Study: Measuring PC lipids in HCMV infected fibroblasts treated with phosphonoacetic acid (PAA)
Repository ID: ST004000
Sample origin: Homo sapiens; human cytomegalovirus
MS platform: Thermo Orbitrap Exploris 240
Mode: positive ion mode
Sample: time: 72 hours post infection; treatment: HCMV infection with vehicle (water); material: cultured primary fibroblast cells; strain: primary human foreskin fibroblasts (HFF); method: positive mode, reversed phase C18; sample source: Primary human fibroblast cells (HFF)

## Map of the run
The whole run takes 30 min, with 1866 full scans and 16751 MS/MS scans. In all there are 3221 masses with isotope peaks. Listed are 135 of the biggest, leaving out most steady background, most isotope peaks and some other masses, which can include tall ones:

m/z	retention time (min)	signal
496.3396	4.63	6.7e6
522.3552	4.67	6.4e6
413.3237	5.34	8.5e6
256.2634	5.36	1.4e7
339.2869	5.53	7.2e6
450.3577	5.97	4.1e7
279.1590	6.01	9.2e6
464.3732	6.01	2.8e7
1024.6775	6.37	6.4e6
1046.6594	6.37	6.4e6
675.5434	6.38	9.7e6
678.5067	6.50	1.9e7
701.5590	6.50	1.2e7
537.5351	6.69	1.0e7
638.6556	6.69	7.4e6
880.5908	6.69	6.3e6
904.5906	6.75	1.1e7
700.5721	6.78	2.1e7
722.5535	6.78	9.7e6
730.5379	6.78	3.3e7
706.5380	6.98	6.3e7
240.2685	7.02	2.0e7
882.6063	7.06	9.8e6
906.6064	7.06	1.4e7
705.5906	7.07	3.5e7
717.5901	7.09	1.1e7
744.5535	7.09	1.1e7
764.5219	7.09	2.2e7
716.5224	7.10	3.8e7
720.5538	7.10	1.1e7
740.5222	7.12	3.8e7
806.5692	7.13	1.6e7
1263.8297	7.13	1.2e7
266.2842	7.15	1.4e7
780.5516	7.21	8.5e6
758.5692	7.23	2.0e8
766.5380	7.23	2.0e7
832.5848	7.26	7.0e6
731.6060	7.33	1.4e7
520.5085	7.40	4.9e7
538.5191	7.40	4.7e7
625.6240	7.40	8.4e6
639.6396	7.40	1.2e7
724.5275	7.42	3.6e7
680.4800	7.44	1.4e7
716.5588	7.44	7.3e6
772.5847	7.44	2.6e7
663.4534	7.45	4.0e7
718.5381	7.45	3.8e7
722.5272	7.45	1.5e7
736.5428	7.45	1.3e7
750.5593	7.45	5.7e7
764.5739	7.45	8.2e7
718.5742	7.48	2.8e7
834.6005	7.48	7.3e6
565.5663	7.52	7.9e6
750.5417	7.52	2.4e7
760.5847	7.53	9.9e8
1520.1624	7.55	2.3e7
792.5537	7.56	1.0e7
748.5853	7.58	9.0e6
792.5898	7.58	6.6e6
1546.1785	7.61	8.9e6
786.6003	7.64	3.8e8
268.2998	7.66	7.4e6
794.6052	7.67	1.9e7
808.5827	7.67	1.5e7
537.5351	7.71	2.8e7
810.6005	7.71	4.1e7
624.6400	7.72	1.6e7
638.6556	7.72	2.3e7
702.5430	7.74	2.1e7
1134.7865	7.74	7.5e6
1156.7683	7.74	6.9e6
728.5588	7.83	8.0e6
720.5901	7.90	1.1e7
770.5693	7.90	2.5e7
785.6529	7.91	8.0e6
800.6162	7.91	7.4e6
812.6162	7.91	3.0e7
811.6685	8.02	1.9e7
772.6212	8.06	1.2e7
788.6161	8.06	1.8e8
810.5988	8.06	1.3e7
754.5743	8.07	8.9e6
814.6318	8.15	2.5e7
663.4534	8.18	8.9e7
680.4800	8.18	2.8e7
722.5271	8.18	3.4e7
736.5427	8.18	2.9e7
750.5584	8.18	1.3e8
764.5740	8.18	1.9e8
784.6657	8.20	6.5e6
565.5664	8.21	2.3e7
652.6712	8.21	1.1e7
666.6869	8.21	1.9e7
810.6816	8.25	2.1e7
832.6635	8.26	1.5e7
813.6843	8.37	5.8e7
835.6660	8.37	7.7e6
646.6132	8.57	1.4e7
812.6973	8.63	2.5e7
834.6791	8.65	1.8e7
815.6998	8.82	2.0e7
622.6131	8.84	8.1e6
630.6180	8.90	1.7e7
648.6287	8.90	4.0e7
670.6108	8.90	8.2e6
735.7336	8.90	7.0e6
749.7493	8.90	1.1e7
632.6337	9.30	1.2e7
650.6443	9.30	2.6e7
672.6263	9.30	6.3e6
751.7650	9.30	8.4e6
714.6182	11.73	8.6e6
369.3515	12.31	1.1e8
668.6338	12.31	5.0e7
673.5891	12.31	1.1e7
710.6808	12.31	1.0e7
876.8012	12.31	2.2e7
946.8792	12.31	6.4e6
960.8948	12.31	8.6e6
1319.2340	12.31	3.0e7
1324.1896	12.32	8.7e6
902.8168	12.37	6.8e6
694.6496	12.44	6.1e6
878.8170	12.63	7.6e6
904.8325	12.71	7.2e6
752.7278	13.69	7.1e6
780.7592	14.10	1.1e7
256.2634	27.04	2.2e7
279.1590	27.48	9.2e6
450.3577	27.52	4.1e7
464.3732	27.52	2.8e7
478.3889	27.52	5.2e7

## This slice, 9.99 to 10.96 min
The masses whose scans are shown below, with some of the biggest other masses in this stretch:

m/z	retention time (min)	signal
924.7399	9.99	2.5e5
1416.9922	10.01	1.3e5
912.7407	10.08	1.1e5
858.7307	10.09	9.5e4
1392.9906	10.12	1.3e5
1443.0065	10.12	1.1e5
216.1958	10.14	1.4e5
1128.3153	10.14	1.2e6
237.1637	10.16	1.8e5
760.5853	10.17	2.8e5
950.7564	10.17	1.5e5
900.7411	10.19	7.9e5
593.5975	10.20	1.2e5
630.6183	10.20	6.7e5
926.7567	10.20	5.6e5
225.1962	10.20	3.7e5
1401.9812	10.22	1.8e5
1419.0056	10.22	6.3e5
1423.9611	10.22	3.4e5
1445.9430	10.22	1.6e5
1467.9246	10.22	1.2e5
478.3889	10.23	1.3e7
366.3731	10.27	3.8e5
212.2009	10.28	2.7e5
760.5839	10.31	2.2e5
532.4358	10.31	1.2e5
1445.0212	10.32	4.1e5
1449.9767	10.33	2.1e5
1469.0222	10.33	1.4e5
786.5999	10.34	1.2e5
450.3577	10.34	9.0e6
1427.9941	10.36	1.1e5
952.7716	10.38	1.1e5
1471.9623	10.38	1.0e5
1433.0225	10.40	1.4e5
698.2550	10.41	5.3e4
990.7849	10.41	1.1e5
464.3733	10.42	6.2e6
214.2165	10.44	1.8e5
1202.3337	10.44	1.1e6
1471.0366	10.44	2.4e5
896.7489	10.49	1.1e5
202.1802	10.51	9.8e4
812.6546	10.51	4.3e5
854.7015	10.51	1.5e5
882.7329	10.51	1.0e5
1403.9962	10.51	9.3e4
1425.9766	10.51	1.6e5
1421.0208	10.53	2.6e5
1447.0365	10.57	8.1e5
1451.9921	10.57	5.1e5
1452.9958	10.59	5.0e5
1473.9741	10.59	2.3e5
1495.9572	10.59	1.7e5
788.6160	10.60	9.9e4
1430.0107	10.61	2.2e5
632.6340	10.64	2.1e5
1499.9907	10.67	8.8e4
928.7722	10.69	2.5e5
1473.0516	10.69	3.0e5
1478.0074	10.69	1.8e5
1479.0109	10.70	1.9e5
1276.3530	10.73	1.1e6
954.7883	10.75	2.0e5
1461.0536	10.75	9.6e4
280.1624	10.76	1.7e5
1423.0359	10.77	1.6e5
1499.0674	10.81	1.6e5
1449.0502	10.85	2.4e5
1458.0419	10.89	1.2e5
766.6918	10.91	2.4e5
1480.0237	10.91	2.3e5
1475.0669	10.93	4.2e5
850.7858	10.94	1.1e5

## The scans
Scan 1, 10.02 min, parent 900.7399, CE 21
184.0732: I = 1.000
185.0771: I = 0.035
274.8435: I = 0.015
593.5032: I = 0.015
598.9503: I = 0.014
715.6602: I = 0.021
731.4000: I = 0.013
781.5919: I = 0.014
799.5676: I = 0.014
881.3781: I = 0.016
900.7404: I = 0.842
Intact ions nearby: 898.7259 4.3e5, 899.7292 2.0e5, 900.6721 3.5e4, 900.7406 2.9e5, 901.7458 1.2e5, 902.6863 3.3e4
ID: [M+H]+ of PC 44:1, C52H102NO8P (rule-based lipid annotation). Only the total of carbons and double bonds is known.
Annotated peaks: 900.7404: C52H103NO8P+ precursor; 184.0732: C5H15NO4P+

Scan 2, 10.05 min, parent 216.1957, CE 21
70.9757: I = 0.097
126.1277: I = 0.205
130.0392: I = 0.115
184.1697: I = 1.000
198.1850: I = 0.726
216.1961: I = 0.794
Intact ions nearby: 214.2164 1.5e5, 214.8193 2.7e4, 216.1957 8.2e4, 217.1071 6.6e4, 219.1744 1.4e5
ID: C12H26NO2+; most likely C12H25NO2 as [M+H]+. No structure assigned.
Annotated peaks: 216.1961: C12H26NO2+ precursor; 198.1850: C12H24NO+ loss of H2O; 184.1697: C11H22NO+ loss of CH4O; 126.1277: C8H16N+ loss of C4H10O2

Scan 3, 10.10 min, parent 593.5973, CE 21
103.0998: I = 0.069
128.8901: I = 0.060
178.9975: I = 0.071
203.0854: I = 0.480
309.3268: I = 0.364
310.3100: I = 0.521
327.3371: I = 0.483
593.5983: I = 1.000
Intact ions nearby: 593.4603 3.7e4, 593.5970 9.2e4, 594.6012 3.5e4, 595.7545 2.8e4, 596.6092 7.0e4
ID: Ion formula C38H77N2O2+; adduct and structure open. Class: Fatty Acyls.
Annotated peaks: 593.5983: C38H77N2O2+ precursor; 327.3371: C20H43N2O+; 310.3100: C20H40NO+; 309.3268: C20H41N2+

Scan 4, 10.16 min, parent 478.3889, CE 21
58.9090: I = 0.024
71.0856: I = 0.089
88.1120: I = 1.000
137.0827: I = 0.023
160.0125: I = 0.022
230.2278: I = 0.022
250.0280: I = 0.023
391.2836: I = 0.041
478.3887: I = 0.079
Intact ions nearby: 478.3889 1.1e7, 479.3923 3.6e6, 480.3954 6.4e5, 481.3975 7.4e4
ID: Best ion formula, uncertain: C29H52NO4+.
Annotated peaks: 478.3887: C29H52NO4+ precursor; 391.2836: C24H39O4+ loss of C5H13N; 88.1120: C5H14N+; 71.0856: C5H11+

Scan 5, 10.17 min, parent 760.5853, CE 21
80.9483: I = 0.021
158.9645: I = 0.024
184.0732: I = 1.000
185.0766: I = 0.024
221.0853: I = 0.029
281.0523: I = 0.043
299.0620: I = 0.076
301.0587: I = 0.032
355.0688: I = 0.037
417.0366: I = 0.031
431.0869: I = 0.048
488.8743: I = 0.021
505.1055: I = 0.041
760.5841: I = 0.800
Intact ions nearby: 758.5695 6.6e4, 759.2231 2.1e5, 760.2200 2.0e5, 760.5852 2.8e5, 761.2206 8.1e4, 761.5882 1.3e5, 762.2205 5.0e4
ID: Level 3: PC 34:1 | C42H82NO8P | [M+H]+.
Annotated peaks: 760.5841: C42H83NO8P+ precursor; 184.0732: C5H15NO4P+

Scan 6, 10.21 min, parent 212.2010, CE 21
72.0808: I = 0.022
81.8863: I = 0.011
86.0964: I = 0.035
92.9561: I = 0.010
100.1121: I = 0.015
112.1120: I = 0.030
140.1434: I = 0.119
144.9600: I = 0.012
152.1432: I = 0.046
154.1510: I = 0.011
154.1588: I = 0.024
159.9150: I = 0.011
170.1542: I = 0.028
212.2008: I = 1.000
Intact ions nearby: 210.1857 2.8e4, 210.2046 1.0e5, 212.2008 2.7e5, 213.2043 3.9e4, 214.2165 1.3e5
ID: Ion formula C13H26NO+; adduct and structure open.
Annotated peaks: 212.2008: C13H26NO+ precursor; 170.1542: C10H20NO+ loss of C3H6; 154.1588: C10H20N+ loss of C3H6O; 152.1432: C10H18N+ loss of C3H8O; 140.1434: C9H18N+ loss of C4H8O; 112.1120: C7H14N+; 100.1121: C6H14N+; 86.0964: C5H12N+; 72.0808: C4H10N+

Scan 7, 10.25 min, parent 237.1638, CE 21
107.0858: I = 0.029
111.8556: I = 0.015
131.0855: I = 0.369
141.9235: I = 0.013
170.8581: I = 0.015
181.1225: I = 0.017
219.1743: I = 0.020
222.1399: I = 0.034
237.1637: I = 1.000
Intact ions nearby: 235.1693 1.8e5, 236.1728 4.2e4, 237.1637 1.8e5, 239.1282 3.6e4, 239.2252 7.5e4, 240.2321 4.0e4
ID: Ion formula C18H21+; adduct and structure open.
Annotated peaks: 237.1637: C18H21+ precursor; 131.0855: C10H11+; 107.0858: C8H11+

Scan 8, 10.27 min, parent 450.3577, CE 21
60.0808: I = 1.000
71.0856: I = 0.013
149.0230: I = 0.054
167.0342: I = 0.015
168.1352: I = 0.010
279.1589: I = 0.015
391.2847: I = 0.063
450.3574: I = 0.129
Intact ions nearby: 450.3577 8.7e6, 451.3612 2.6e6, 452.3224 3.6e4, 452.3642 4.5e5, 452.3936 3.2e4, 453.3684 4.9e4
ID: Ion formula C27H48NO4+; adduct and structure open.
Annotated peaks: 450.3574: C27H48NO4+ precursor; 391.2847: C24H39O4+ loss of C3H9N; 149.0230: C8H5O3+; 60.0808: C3H10N+

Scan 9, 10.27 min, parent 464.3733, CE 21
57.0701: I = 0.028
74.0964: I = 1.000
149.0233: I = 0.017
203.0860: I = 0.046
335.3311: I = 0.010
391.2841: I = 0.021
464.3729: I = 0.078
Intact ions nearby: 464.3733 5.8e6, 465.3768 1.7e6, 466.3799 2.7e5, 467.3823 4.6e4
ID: Best ion formula, uncertain: C28H50NO4+.
Annotated peaks: 464.3729: C28H50NO4+ precursor; 74.0964: C4H12N+

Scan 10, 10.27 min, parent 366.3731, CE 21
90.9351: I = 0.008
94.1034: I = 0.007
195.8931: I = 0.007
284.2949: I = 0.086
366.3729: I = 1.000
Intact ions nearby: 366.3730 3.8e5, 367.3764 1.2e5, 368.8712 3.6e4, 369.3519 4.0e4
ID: Ion formula C24H48NO+; adduct and structure open.
Chance of each structure for C24H47NO [M+H]+: N-cyclohexyloctadecanamide, CCCCCCCCCCCCCCCCCC(=O)NC1CCCCC1: 11%; N-(3-ethylcyclobutyl)octadecanamide, CCCCCCCCCCCCCCCCCC(=O)NC1CC(CC)C1: 3%; something else: 86%
Annotated peaks: 366.3729: C24H48NO+ precursor; 284.2949: C18H38NO+ loss of C6H10

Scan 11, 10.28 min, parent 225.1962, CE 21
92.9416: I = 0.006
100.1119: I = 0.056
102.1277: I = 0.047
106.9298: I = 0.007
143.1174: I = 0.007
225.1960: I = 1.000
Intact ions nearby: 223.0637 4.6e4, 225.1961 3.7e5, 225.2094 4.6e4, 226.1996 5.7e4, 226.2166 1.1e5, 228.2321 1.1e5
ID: Best structure, with high confidence: Dicyclohexylurea, O=C(NC1CCCCC1)NC1CCCCC1 (C13H24N2O, [M+H]+).
Chance of each structure for C13H24N2O [M+H]+: Dicyclohexylurea, O=C(NC1CCCCC1)NC1CCCCC1: 91%; something else: 9%
Annotated peaks: 225.1960: C13H25N2O+ precursor; 143.1174: C7H15N2O+ (piece *NC(=O)NC1CCCCC1); 102.1277: C6H16N+; 100.1119: C6H14N+ (piece *NC1CCCCC1)

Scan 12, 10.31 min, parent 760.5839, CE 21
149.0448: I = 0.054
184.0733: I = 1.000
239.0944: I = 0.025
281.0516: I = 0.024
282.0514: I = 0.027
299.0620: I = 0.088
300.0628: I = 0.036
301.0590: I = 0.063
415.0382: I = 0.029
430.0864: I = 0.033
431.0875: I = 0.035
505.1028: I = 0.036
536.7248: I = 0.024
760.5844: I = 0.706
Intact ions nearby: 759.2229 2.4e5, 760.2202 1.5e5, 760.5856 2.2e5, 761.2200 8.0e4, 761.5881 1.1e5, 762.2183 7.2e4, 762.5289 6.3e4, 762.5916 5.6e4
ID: C42H83NO8P+; most likely C42H82NO8P as [M+H]+. No structure assigned. Class: Glycerophospholipids.
Annotated peaks: 760.5844: C42H83NO8P+ precursor; 184.0733: C5H15NO4P+; 149.0448: C5H9O5+

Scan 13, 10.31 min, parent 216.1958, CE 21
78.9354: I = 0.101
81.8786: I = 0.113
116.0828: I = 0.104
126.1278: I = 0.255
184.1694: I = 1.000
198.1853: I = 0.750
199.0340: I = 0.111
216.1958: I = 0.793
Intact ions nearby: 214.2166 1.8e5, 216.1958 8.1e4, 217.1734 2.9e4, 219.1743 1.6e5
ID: C12H26NO2+; most likely C12H25NO2 as [M+H]+. No structure assigned.
Annotated peaks: 216.1958: C12H26NO2+ precursor; 198.1853: C12H24NO+ loss of H2O; 184.1694: C11H22NO+ loss of CH4O; 126.1278: C8H16N+ loss of C4H10O2

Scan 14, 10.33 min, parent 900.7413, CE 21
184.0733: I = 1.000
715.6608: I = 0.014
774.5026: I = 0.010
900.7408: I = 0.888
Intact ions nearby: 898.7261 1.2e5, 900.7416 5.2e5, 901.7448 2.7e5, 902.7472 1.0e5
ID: Ion formula C52H103NO8P+; adduct and structure open. Class: Glycerophospholipids.
Annotated peaks: 900.7408: C52H103NO8P+ precursor; 184.0733: C5H15NO4P+

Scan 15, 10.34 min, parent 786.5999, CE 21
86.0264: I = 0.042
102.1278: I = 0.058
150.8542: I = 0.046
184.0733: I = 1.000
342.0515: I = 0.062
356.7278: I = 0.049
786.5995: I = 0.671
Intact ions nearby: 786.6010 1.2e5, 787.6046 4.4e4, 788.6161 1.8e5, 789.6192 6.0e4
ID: Level 3: PC 36:2 | C44H84NO8P | [M+H]+. Only the total of carbons and double bonds is known.
Annotated peaks: 786.5995: C44H85NO8P+ precursor; 184.0733: C5H15NO4P+; 102.1278: C6H16N+

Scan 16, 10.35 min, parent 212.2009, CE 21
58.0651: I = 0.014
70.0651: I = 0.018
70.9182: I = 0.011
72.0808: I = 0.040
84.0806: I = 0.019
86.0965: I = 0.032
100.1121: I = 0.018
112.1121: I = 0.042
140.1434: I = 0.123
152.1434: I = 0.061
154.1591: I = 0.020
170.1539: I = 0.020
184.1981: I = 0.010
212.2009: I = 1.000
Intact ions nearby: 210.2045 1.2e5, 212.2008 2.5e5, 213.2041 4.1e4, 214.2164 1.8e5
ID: Ion formula C13H26NO+; adduct and structure open.
Annotated peaks: 212.2009: C13H26NO+ precursor; 170.1539: C10H20NO+ loss of C3H6; 154.1591: C10H20N+ loss of C3H6O; 152.1434: C10H18N+ loss of C3H8O; 140.1434: C9H18N+ loss of C4H8O; 112.1121: C7H14N+; 100.1121: C6H14N+; 86.0965: C5H12N+; 84.0806: C5H10N+; 72.0808: C4H10N+; 70.0651: C4H8N+; 58.0651: C3H8N+

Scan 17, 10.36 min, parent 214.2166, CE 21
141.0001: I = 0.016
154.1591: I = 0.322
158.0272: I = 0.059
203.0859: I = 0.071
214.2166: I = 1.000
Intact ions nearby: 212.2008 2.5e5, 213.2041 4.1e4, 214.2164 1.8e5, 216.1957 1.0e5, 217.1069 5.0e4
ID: C13H28NO+; most likely C13H27NO as [M+H]+. No structure assigned.
Annotated peaks: 214.2166: C13H28NO+ precursor; 154.1591: C10H20N+ loss of C3H8O

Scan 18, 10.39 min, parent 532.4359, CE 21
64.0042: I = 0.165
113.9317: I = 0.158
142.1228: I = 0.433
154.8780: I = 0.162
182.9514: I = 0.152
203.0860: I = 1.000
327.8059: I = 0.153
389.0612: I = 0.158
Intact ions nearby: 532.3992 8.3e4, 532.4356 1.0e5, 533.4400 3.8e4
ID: Best ion formula, uncertain: C33H58NO4+.
Annotated peaks: 203.0860: C16H11+; 142.1228: C8H16NO+

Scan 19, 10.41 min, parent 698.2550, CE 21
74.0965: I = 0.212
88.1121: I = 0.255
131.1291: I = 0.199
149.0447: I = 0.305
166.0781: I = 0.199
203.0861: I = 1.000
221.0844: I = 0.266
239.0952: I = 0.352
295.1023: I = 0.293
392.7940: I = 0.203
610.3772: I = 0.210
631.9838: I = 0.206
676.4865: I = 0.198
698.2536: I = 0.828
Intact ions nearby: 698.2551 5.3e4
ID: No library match. No formula scored well.

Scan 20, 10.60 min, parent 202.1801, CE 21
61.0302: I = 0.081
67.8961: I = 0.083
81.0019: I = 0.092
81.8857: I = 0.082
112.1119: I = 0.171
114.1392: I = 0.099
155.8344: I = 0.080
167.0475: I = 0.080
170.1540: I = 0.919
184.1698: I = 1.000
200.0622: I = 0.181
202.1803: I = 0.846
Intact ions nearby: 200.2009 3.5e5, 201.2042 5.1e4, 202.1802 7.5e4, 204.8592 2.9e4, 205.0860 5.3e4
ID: Best ion formula, uncertain: C11H24NO2+. This spectrum alone may not be enough to confirm it.
Chance of each structure for C11H23NO2 [M+H]+: 11-aminoundecanoicacid, NCCCCCCCCCCC(=O)O: 16%; something else: 84%
Annotated peaks: 202.1803: C11H24NO2+ precursor; 184.1698: C11H22NO+ loss of H2O; 170.1540: C10H20NO+ loss of CH4O; 112.1119: C7H14N+ loss of C4H10O2

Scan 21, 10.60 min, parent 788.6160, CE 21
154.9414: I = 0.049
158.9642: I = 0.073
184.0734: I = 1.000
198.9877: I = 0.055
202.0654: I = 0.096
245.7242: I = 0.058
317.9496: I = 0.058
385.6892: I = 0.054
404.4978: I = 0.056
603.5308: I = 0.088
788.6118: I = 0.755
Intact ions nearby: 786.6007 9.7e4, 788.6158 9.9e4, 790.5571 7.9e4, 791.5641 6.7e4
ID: Lipid: PC 36:1 (C44H86NO8P, [M+H]+).
Annotated peaks: 788.6118: C44H87NO8P+ precursor; 202.0654: C15H8N+; 184.0734: C5H15NO4P+

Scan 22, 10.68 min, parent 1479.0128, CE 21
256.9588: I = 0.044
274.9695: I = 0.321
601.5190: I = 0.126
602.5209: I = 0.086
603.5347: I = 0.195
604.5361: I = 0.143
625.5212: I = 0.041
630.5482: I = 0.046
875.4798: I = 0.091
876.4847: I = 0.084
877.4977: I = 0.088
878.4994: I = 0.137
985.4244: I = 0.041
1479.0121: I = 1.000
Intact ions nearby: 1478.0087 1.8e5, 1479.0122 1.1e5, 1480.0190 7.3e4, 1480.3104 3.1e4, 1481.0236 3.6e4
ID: Best ion formula, uncertain: C81H148NaO17P2+. What was isolated is the M+1 isotope of that ion.

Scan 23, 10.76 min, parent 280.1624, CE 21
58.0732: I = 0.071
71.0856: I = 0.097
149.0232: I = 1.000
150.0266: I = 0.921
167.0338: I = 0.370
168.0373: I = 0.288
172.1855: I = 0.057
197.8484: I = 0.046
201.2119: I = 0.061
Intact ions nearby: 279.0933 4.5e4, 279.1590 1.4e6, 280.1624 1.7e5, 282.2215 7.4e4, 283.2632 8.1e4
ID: [M+H]+ of C16H22O4; best candidate, uncertain: MEHP, CCCCC(CC)COC(=O)c1ccccc1C(=O)O. Class: Benzene and substituted derivatives. What was isolated is the M+1 isotope of that ion.

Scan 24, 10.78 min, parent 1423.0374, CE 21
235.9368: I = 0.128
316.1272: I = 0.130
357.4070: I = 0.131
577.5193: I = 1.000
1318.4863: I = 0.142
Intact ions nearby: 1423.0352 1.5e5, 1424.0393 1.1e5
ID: Best ion formula, uncertain: C77H150NO17P2+. Some main peaks are unassigned, so the spectrum may be mixed.

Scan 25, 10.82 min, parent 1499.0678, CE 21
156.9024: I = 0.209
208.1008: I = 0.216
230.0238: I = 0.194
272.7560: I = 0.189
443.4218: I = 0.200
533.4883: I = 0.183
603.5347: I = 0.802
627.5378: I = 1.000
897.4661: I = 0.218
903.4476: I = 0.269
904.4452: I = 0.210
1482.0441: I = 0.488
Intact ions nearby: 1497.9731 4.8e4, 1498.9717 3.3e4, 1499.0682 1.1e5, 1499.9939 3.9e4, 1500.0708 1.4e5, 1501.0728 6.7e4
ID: Best ion formula, uncertain: C83H154NO17P2+.

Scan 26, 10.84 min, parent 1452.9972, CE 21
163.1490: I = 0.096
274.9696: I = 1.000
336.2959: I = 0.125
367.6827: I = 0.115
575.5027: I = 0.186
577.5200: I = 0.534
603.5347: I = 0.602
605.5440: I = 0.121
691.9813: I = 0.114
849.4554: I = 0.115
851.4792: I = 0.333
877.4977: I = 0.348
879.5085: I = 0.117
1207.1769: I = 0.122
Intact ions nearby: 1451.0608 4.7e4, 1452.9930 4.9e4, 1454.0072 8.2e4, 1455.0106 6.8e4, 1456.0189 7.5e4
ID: Best ion formula, uncertain: C79H146NaO17P2+. What was isolated is the M+1 isotope of that ion.

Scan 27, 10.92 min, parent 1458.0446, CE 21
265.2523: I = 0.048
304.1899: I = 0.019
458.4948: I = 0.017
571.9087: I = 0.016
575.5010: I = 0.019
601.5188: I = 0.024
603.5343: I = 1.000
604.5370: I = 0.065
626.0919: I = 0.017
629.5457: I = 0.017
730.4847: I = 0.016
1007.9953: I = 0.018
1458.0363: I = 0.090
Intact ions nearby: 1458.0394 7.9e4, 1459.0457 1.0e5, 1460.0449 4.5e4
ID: Best ion formula, uncertain: C81H151O17P2+. Some main peaks are unassigned, so the spectrum may be mixed.

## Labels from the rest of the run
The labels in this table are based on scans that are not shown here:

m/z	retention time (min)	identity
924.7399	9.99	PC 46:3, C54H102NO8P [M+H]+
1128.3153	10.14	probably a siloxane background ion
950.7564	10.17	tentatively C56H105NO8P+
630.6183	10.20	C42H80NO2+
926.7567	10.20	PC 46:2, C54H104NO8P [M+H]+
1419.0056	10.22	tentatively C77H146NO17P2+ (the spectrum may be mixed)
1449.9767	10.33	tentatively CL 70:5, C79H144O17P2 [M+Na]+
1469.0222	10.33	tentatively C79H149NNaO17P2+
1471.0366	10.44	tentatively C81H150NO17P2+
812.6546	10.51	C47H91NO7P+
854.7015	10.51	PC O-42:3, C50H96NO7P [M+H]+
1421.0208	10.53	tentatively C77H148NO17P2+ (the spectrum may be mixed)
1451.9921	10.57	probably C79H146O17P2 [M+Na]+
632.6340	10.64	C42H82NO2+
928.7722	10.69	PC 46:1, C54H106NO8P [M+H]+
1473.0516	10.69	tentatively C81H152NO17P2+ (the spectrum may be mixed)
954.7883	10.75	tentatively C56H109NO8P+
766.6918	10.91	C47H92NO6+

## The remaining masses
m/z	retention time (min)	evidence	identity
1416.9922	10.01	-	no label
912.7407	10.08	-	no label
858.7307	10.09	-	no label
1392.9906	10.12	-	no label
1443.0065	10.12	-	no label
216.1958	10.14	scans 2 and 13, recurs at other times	probably C12H25NO2 [M+H]+ (perhaps background, or a peak's tail)
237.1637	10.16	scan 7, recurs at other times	C18H21+ (perhaps background, or a peak's tail)
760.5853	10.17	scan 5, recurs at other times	PC 34:1, C42H82NO8P [M+H]+ (perhaps background, or a peak's tail)
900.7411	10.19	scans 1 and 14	PC 44:1, C52H102NO8P [M+H]+
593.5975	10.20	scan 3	C38H77N2O2+
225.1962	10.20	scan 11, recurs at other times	Dicyclohexylurea, C13H24N2O [M+H]+, usually a lab contaminant (perhaps background, or a peak's tail)
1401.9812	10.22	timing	probably [M+H]+ of the molecule that gives 1419.0056 (tentatively C77H142O17P2)
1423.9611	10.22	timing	probably [M+Na]+ of the molecule that gives 1419.0056 (tentatively C77H142O17P2)
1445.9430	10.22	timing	probably [M+2Na-H]+ of the molecule that gives 1419.0056 (tentatively C77H142O17P2)
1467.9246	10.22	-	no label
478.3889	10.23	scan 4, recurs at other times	tentatively C29H52NO4+ (perhaps background, or a peak's tail)
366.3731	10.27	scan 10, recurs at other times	C24H48NO+ (perhaps background, or a peak's tail)
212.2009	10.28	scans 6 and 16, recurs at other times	C13H26NO+ (perhaps background, or a peak's tail)
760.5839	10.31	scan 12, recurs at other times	probably C42H82NO8P [M+H]+ (perhaps background, or a peak's tail)
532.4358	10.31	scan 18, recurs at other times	tentatively C33H58NO4+ (perhaps background, or a peak's tail)
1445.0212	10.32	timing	probably [M+NH4]+ of the molecule that gives 1449.9767 (tentatively CL 70:5)
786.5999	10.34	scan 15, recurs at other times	PC 36:2, C44H84NO8P [M+H]+ (perhaps background, or a peak's tail)
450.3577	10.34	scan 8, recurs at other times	C27H48NO4+ (perhaps background, or a peak's tail)
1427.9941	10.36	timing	probably [M+H]+ of the molecule that gives 1449.9767 (tentatively CL 70:5)
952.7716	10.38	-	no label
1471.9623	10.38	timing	probably [M+2Na-H]+ of the molecule that gives 1449.9767 (tentatively CL 70:5)
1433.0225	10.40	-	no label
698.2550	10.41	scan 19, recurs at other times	no label (perhaps background, or a peak's tail)
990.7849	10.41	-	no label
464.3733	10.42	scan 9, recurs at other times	tentatively C28H50NO4+ (perhaps background, or a peak's tail)
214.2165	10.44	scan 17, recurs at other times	probably C13H27NO [M+H]+ (perhaps background, or a peak's tail)
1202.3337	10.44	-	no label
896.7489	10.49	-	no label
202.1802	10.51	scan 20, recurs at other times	tentatively C11H24NO2+ (perhaps background, or a peak's tail)
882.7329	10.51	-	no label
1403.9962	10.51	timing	probably [M+H]+ of the molecule that gives 1421.0208 (tentatively C77H144O17P2)
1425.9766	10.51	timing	probably [M+Na]+ of the molecule that gives 1421.0208 (tentatively C77H144O17P2)
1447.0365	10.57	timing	probably [M+NH4]+ of the molecule that gives 1451.9921 (C79H146O17P2)
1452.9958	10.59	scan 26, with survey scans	probably an isotope peak of 1451.9921
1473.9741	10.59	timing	probably [M+2Na-H]+ of the molecule that gives 1451.9921 (C79H146O17P2)
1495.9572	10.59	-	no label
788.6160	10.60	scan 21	PC 36:1, C44H86NO8P [M+H]+
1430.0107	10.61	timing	probably [M+H]+ of the molecule that gives 1451.9921 (C79H146O17P2)
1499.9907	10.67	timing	probably [M+2Na-H]+ of the molecule that gives 1473.0516 (tentatively C81H148O17P2)
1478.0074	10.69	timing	probably [M+Na]+ of the molecule that gives 1473.0516 (tentatively C81H148O17P2)
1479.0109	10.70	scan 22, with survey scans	probably an isotope peak of 1478.0074
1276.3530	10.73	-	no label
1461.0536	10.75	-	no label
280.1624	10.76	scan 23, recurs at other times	perhaps an isotope peak of C16H23O4+ (perhaps background, or a peak's tail)
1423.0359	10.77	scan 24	tentatively C77H150NO17P2+ (the spectrum may be mixed)
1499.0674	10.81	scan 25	tentatively C83H154NO17P2+
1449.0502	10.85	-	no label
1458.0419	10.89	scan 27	tentatively C81H151O17P2+ (the spectrum may be mixed), which with 1480.0237 and 1475.0669 fits [M+H]+ of C81H150O17P2
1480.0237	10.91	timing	probably [M+Na]+ of the molecule that gives 1458.0419 (tentatively C81H150O17P2)
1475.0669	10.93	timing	probably [M+NH4]+ of the molecule that gives 1458.0419 (tentatively C81H150O17P2)
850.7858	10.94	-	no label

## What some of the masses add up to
- At 10.22 min, 4 masses probably come from one molecule, C77H142O17P2: 1419.0056 [M+NH4]+, 1401.9812 [M+H]+, 1423.9611 [M+Na]+ and 1445.9430 [M+2Na-H]+.
- At 10.33 min, 4 masses probably come from one molecule, tentatively CL 70:5 (C79H144O17P2): 1449.9767 [M+Na]+, 1427.9941 [M+H]+, 1445.0212 [M+NH4]+ and 1471.9623 [M+2Na-H]+.
- At 10.53 min, 3 masses probably come from one molecule, C77H144O17P2: 1421.0208 [M+NH4]+, 1403.9962 [M+H]+ and 1425.9766 [M+Na]+.
- At 10.57 min, 4 masses probably come from one molecule, C79H146O17P2: 1451.9921 [M+Na]+, 1430.0107 [M+H]+, 1447.0365 [M+NH4]+ and 1473.9741 [M+2Na-H]+.
- At 10.69 min, 3 masses probably come from one molecule, C81H148O17P2: 1473.0516 [M+NH4]+, 1478.0074 [M+Na]+ and 1499.9907 [M+2Na-H]+.
- At 10.89 min, 3 masses probably come from one molecule, C81H150O17P2: 1458.0419 [M+H]+, 1480.0237 [M+Na]+ and 1475.0669 [M+NH4]+.